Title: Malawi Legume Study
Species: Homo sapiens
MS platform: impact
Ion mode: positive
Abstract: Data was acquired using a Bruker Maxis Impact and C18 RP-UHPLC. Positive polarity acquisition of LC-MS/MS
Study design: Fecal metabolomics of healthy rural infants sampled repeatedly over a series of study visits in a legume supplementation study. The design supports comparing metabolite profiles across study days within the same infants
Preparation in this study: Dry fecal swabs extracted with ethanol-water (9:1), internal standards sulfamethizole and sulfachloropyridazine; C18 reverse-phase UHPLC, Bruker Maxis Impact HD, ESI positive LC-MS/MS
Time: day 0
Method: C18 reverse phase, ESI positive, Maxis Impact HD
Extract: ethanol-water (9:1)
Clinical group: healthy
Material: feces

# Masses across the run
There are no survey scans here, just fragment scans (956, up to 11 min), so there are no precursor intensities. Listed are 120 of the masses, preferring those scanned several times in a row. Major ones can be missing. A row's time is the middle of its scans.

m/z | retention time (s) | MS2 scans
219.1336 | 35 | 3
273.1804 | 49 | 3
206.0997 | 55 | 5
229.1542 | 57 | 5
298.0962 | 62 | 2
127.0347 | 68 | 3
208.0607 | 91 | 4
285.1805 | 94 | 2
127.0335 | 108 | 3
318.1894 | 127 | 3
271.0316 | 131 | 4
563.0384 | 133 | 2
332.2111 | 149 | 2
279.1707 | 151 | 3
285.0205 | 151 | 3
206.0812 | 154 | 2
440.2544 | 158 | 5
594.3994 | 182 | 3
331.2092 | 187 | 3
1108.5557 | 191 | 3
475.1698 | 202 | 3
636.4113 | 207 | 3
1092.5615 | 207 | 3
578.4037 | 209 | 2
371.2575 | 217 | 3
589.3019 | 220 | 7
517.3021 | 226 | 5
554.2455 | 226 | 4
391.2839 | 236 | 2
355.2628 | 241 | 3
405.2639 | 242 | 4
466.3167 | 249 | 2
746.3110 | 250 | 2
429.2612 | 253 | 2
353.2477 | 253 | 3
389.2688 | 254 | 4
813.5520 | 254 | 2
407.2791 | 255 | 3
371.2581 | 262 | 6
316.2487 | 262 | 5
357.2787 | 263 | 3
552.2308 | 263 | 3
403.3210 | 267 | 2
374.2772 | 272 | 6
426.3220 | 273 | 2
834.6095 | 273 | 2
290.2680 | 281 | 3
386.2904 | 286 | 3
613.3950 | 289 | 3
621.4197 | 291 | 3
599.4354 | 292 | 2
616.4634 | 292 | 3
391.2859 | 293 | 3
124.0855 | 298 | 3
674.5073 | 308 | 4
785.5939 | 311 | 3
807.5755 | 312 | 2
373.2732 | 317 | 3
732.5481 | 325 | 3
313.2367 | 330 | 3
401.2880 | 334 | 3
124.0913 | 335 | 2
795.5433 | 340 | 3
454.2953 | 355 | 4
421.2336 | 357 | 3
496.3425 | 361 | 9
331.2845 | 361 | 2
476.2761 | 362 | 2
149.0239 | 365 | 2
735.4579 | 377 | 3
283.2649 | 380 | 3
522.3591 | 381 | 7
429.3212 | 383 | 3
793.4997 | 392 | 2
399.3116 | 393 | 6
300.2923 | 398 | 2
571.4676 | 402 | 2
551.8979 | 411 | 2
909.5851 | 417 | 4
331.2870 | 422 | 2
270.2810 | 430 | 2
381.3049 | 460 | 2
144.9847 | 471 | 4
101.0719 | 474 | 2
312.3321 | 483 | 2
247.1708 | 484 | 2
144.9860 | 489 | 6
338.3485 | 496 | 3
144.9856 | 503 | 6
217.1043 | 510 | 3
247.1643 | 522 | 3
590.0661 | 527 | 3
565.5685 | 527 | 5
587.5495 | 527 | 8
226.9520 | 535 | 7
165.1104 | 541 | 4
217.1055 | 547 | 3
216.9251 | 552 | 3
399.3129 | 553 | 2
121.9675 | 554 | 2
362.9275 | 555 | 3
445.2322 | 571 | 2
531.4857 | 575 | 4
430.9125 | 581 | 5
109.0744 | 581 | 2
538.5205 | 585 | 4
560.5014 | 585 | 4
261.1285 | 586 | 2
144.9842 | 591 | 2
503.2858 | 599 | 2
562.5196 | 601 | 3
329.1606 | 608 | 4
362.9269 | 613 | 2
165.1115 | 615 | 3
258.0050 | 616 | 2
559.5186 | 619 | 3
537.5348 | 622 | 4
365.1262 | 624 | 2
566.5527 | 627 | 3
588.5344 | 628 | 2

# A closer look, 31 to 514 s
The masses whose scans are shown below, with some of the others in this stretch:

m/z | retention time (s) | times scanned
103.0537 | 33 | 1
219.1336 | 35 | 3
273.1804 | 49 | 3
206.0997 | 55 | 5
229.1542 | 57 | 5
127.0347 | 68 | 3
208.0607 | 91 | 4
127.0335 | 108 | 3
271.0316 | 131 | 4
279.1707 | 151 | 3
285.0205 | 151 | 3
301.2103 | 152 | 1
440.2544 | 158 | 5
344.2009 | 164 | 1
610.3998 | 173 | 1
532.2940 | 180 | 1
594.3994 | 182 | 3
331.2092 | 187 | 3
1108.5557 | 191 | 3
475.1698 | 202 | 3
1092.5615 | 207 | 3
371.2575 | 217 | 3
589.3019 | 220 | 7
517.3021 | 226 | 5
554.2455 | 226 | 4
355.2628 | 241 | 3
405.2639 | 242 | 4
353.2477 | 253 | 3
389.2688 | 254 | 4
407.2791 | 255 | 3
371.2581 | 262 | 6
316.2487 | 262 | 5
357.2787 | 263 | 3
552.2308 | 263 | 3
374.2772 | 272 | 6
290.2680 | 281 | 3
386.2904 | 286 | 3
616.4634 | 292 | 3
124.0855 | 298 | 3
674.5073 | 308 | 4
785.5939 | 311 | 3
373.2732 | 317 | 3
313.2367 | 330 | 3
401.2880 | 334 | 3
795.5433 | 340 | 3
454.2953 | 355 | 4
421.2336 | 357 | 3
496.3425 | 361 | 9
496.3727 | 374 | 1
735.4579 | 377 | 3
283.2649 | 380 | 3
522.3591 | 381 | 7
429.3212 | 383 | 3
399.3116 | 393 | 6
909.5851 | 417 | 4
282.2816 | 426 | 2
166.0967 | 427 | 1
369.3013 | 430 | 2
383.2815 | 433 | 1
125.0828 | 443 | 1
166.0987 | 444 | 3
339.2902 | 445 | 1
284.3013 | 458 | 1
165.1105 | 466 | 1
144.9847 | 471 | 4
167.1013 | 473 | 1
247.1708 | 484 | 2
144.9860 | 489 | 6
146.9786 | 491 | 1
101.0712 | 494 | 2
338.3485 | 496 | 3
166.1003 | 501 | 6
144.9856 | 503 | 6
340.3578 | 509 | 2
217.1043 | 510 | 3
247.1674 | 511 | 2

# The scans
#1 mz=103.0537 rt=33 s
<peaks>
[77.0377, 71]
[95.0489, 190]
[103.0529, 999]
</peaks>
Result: Tentative composition C8H7+. Possibly formed in the source.

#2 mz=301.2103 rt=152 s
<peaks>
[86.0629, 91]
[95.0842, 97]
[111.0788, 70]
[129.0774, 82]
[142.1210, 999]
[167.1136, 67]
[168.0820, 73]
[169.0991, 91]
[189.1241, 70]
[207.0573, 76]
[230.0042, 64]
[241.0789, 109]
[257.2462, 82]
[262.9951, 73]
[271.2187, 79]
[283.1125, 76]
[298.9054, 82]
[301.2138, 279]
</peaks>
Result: Tentative composition C15H29N2O4+. This scan alone may not settle the call. Some main peaks are unassigned, so the spectrum may be mixed.

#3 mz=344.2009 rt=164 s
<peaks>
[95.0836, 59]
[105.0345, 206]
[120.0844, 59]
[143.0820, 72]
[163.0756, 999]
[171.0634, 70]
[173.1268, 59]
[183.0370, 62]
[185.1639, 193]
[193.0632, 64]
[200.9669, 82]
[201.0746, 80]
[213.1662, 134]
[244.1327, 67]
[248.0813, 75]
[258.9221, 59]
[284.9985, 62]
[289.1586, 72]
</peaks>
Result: Tentative formulas, best first: C16H30N3O3S+, score 0.11. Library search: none.

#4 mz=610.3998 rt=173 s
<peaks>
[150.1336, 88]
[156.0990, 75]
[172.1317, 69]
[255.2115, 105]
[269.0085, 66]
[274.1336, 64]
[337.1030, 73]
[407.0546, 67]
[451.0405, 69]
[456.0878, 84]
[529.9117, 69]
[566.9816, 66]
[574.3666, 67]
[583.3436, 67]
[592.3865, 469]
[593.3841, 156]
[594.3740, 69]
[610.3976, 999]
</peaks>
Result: Tentative composition C33H56NO9+. This scan alone may not settle the call.

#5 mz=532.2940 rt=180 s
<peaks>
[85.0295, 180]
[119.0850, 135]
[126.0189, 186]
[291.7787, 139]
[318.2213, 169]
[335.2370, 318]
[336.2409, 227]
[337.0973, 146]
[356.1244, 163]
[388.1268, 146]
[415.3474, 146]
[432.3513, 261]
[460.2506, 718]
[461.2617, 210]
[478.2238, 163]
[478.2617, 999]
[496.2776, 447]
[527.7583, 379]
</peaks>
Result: Tentative composition C26H46NO8S+. Estimated probability 0.55. Likely class: Steroids and steroid derivatives.
Ranked candidates for C26H45NO8S [M+H]+: CC(CCC(=O)NCCS(=O)(=O)O)C1CCC2C3C(O)CC4C(O)C(O)CCC4(C)C3CC(O)C12C 6%; CCC12CCC(O)CC1C(O)C(O)C1C3CCC(C(C)CCC(=O)NCCS(=O)(=O)O)C3C(O)CC12 5%; CC(CCC(=O)NCCS(=O)(=O)O)C1CCC2C3C(O)C(O)C4CC(O)CCC4(C)C3CC(O)C12C (in silico) 4%; something else 85%
Annotated peaks: 85.0295 = C4H5O2+; 119.0850 = C9H11+; 126.0189 = C5H4NO3+; 318.2213 = C23H28N+; 335.2370 = C24H31O+; 336.2409 = C16H34NO6+; 337.0973 = C13H21O8S+; 460.2506 = C26H38NO4S+; 478.2617 = C26H40NO5S+ (3 H2O lost)

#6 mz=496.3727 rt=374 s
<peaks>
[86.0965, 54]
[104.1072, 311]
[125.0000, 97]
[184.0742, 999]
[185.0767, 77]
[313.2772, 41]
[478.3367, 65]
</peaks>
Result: Ion C25H55NO6P+, likely [M+H]+ of C25H54NO6P; structure open. Estimated probability 0.98.
Annotated peaks: 86.0965 = C5H12N+; 104.1072 = C5H14NO+; 125.0000 = C2H6O4P+; 184.0742 = C5H15NO4P+

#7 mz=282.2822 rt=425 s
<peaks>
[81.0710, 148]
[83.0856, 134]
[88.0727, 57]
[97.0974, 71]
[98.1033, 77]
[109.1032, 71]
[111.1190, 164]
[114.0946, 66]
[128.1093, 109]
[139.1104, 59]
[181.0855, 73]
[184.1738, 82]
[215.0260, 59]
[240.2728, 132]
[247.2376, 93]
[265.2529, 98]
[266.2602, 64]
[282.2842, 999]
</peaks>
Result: Losses from the precursor: C2H2O to 240.2728. By mass alone: 81.0710 C6H9+. Formula: undetermined. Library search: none.

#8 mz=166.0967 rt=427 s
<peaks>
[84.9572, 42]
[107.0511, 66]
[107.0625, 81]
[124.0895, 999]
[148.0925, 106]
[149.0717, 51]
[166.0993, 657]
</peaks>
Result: Tentative formulas, best first: C8H12N3O+, score 0.78. Top candidate: [M+H]+ of C8H11N3O. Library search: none.

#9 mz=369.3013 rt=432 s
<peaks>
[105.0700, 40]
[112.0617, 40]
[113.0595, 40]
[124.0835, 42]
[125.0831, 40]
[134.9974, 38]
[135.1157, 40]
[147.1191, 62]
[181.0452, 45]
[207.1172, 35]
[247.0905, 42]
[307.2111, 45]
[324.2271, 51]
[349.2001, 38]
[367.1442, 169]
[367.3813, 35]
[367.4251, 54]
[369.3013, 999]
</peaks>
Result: Tentative composition C22H41O4+. This scan alone may not settle the call.

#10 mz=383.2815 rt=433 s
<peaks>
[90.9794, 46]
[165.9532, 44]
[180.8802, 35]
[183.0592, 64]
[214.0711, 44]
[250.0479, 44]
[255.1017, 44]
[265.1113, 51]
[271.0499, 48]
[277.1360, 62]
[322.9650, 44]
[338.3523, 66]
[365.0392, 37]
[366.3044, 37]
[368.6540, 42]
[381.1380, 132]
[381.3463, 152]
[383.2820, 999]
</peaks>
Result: Tentative composition C22H39O5+. This scan alone may not settle the call.

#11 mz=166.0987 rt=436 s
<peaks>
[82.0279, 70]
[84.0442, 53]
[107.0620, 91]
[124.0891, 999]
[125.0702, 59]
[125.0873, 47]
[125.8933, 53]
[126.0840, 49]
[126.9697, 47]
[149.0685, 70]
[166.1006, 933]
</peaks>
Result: Losses from the precursor: C2H2O to 124.0891. Tentative formulas, best first: C8H12N3O+, score 0.69. Top candidate: [M+H]+ of C8H11N3O. Assuming C8H12N3O+: assigned ions: 125.0702 C6H9N2O+, 84.0442 C4H6NO+, 82.0279 C4H4NO+. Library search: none.

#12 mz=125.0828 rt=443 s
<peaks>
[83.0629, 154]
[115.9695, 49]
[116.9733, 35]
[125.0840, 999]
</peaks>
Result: Tentative composition C5H9N4+.

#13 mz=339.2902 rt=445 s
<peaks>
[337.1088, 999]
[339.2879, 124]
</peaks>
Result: Tentative composition C21H39O3+. This scan alone may not settle the call. Some main peaks are unassigned, so the spectrum may be mixed.

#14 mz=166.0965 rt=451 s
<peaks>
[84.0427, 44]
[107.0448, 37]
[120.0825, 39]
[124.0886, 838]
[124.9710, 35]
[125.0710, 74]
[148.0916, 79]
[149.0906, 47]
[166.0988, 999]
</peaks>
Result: Tentative composition C8H12N3O+. This scan alone may not settle the call.

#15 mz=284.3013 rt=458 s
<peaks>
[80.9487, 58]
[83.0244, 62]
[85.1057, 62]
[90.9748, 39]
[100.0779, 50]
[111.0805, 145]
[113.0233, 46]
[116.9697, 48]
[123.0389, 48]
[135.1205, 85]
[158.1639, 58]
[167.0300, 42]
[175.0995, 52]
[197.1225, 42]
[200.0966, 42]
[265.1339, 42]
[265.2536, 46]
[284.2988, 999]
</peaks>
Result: By mass alone: 83.0244 C3H3N2O+. Formula: undetermined. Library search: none.

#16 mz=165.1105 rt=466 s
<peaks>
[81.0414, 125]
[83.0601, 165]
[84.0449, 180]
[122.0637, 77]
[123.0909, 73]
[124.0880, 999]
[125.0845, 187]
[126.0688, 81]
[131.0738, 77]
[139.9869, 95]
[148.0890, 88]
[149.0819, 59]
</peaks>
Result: By mass alone: 83.0601 C4H7N2+. Formula: undetermined. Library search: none.

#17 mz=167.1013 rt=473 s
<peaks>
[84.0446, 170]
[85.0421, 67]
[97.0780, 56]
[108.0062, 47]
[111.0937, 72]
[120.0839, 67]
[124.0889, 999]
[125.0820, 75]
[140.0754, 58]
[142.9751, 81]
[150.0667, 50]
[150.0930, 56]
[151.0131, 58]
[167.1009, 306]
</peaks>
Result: Tentative composition C8H12N3O+. What was isolated is the M+1 isotope of that ion.

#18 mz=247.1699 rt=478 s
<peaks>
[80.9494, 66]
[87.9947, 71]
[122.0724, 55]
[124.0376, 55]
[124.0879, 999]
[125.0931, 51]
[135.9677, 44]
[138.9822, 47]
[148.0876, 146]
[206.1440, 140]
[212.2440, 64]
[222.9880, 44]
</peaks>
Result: Tentative composition C16H23O2+. This scan alone may not settle the call. Estimated probability 0.88.

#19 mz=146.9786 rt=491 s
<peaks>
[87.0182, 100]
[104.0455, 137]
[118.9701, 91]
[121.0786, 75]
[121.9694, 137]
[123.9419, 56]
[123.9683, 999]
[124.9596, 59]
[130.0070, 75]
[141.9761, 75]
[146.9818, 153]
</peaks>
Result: Likely inorganic or metal-containing ion. Estimated probability 0.80.

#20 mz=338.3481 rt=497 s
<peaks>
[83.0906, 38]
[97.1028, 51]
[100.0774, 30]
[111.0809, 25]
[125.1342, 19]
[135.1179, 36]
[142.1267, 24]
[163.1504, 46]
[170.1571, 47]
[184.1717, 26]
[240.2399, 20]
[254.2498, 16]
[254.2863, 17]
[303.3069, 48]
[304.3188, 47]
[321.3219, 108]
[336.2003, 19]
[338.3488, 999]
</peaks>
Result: Losses from the precursor: NH3 to 321.3219. By mass alone: 135.1179 C10H15+. Formula: undetermined. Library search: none.

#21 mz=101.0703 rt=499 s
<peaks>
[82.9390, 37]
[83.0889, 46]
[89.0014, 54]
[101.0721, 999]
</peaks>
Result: Tentative composition C4H9N2O+. This scan alone may not settle the call.

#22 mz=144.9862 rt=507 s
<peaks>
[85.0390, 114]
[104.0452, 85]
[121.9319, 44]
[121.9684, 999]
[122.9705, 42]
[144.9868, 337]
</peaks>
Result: Likely inorganic or metal-containing ion. Estimated probability 0.80.

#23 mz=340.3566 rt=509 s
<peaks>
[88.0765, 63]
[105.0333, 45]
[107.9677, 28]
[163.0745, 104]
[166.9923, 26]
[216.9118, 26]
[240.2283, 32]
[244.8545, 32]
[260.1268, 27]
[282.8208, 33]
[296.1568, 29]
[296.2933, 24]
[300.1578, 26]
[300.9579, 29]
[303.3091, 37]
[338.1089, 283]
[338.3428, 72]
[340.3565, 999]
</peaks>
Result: Tentative composition C22H46NO+. This scan alone may not settle the call.

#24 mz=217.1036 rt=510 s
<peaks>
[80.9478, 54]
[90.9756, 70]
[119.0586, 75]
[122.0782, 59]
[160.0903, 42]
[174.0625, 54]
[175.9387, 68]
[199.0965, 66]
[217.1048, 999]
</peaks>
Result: Likely inorganic or metal-containing ion. This scan alone may not settle the call. Estimated probability 0.66.

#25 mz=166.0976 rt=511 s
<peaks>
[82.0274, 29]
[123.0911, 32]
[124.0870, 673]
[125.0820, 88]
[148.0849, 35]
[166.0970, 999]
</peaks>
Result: Tentative composition C8H12N3O+. This scan alone may not settle the call. Estimated probability 0.53.
Annotated peaks: 123.0911 = C7H11N2+ (HNCO lost); 124.0870 = C6H10N3+ (C2H2O lost); 166.0970 = precursor

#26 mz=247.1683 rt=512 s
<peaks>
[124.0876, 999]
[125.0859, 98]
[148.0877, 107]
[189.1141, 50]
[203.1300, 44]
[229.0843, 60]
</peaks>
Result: Tentative composition C12H19N6+. This scan alone may not settle the call. Estimated probability 0.88.
Annotated peaks: 124.0876 = C6H10N3+; 148.0877 = C8H10N3+ (C4H9N3 lost); 189.1141 = C10H13N4+ (C2H6N2 lost); 203.1300 = C11H15N4+ (CH4N2 lost)

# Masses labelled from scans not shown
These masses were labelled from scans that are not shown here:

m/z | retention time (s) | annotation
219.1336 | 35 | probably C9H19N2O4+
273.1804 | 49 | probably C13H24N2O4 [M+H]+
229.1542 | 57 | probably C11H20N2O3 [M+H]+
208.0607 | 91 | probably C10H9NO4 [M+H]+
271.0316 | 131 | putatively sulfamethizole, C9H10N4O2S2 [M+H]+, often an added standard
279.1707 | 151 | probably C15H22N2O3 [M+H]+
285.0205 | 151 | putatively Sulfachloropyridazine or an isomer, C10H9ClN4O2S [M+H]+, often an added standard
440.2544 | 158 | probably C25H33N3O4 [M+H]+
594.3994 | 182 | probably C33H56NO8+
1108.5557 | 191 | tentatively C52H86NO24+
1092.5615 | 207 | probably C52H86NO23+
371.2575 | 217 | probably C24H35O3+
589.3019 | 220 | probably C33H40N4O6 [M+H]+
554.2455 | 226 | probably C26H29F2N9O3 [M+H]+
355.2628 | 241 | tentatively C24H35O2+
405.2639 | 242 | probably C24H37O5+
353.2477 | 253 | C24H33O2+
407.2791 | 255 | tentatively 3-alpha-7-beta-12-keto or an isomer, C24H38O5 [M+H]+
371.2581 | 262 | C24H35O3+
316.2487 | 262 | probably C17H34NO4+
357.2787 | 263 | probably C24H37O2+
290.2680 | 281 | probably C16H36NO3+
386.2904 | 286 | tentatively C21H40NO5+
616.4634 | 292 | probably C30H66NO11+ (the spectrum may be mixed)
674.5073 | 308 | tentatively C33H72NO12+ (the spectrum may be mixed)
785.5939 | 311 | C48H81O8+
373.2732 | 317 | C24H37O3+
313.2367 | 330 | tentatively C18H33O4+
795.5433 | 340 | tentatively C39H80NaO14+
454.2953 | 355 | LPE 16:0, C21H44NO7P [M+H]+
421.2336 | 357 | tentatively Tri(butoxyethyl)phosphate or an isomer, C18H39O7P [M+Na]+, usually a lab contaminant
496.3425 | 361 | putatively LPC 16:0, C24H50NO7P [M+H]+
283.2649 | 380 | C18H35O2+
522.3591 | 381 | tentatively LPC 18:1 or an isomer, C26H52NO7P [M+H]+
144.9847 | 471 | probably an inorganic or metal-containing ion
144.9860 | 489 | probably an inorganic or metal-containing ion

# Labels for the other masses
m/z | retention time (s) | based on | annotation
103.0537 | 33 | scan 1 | tentatively C8H7+
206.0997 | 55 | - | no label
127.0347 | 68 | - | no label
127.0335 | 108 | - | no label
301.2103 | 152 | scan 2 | tentatively C15H29N2O4+ (the spectrum may be mixed)
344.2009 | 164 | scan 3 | no label
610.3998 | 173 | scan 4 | tentatively C33H56NO9+
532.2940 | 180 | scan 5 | tentatively C26H46NO8S+
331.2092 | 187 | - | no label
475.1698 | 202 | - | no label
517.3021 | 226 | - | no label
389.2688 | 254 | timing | probably [M+H-H2O]+ of the molecule that gives 407.2791 (tentatively 3-alpha-7-beta-12-keto or an isomer)
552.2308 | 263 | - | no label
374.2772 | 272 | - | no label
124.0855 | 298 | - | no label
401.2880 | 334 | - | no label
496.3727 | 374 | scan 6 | probably C25H54NO6P [M+H]+
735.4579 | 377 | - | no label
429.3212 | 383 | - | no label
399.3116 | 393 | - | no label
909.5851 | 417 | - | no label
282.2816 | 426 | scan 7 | no label
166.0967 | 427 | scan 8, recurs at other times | no label (perhaps background, or a peak's tail)
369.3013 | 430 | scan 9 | tentatively C22H41O4+
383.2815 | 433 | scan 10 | tentatively C22H39O5+
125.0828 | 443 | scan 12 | tentatively C5H9N4+
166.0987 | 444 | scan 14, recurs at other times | tentatively C8H12N3O+ (perhaps background, or a peak's tail)
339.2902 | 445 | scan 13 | tentatively C21H39O3+ (the spectrum may be mixed)
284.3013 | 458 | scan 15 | no label
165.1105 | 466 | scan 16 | no label
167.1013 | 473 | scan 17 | perhaps an isotope peak of C8H12N3O+
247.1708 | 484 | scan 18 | tentatively C16H23O2+
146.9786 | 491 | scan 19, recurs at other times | probably an inorganic or metal-containing ion (perhaps background, or a peak's tail)
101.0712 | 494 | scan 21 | tentatively C4H9N2O+
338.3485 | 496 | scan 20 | no label
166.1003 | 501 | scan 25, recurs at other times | tentatively C8H12N3O+ (perhaps background, or a peak's tail)
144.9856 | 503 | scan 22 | probably an inorganic or metal-containing ion
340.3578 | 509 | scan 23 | tentatively C22H46NO+
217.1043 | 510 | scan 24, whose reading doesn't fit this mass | no label
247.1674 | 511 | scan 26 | tentatively C12H19N6+

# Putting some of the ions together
- At 255 s, 2 masses probably come from one molecule, tentatively 3-alpha-7-beta-12-keto or an isomer (C24H38O5): 407.2791 [M+H]+ and 389.2688 [M+H-H2O]+.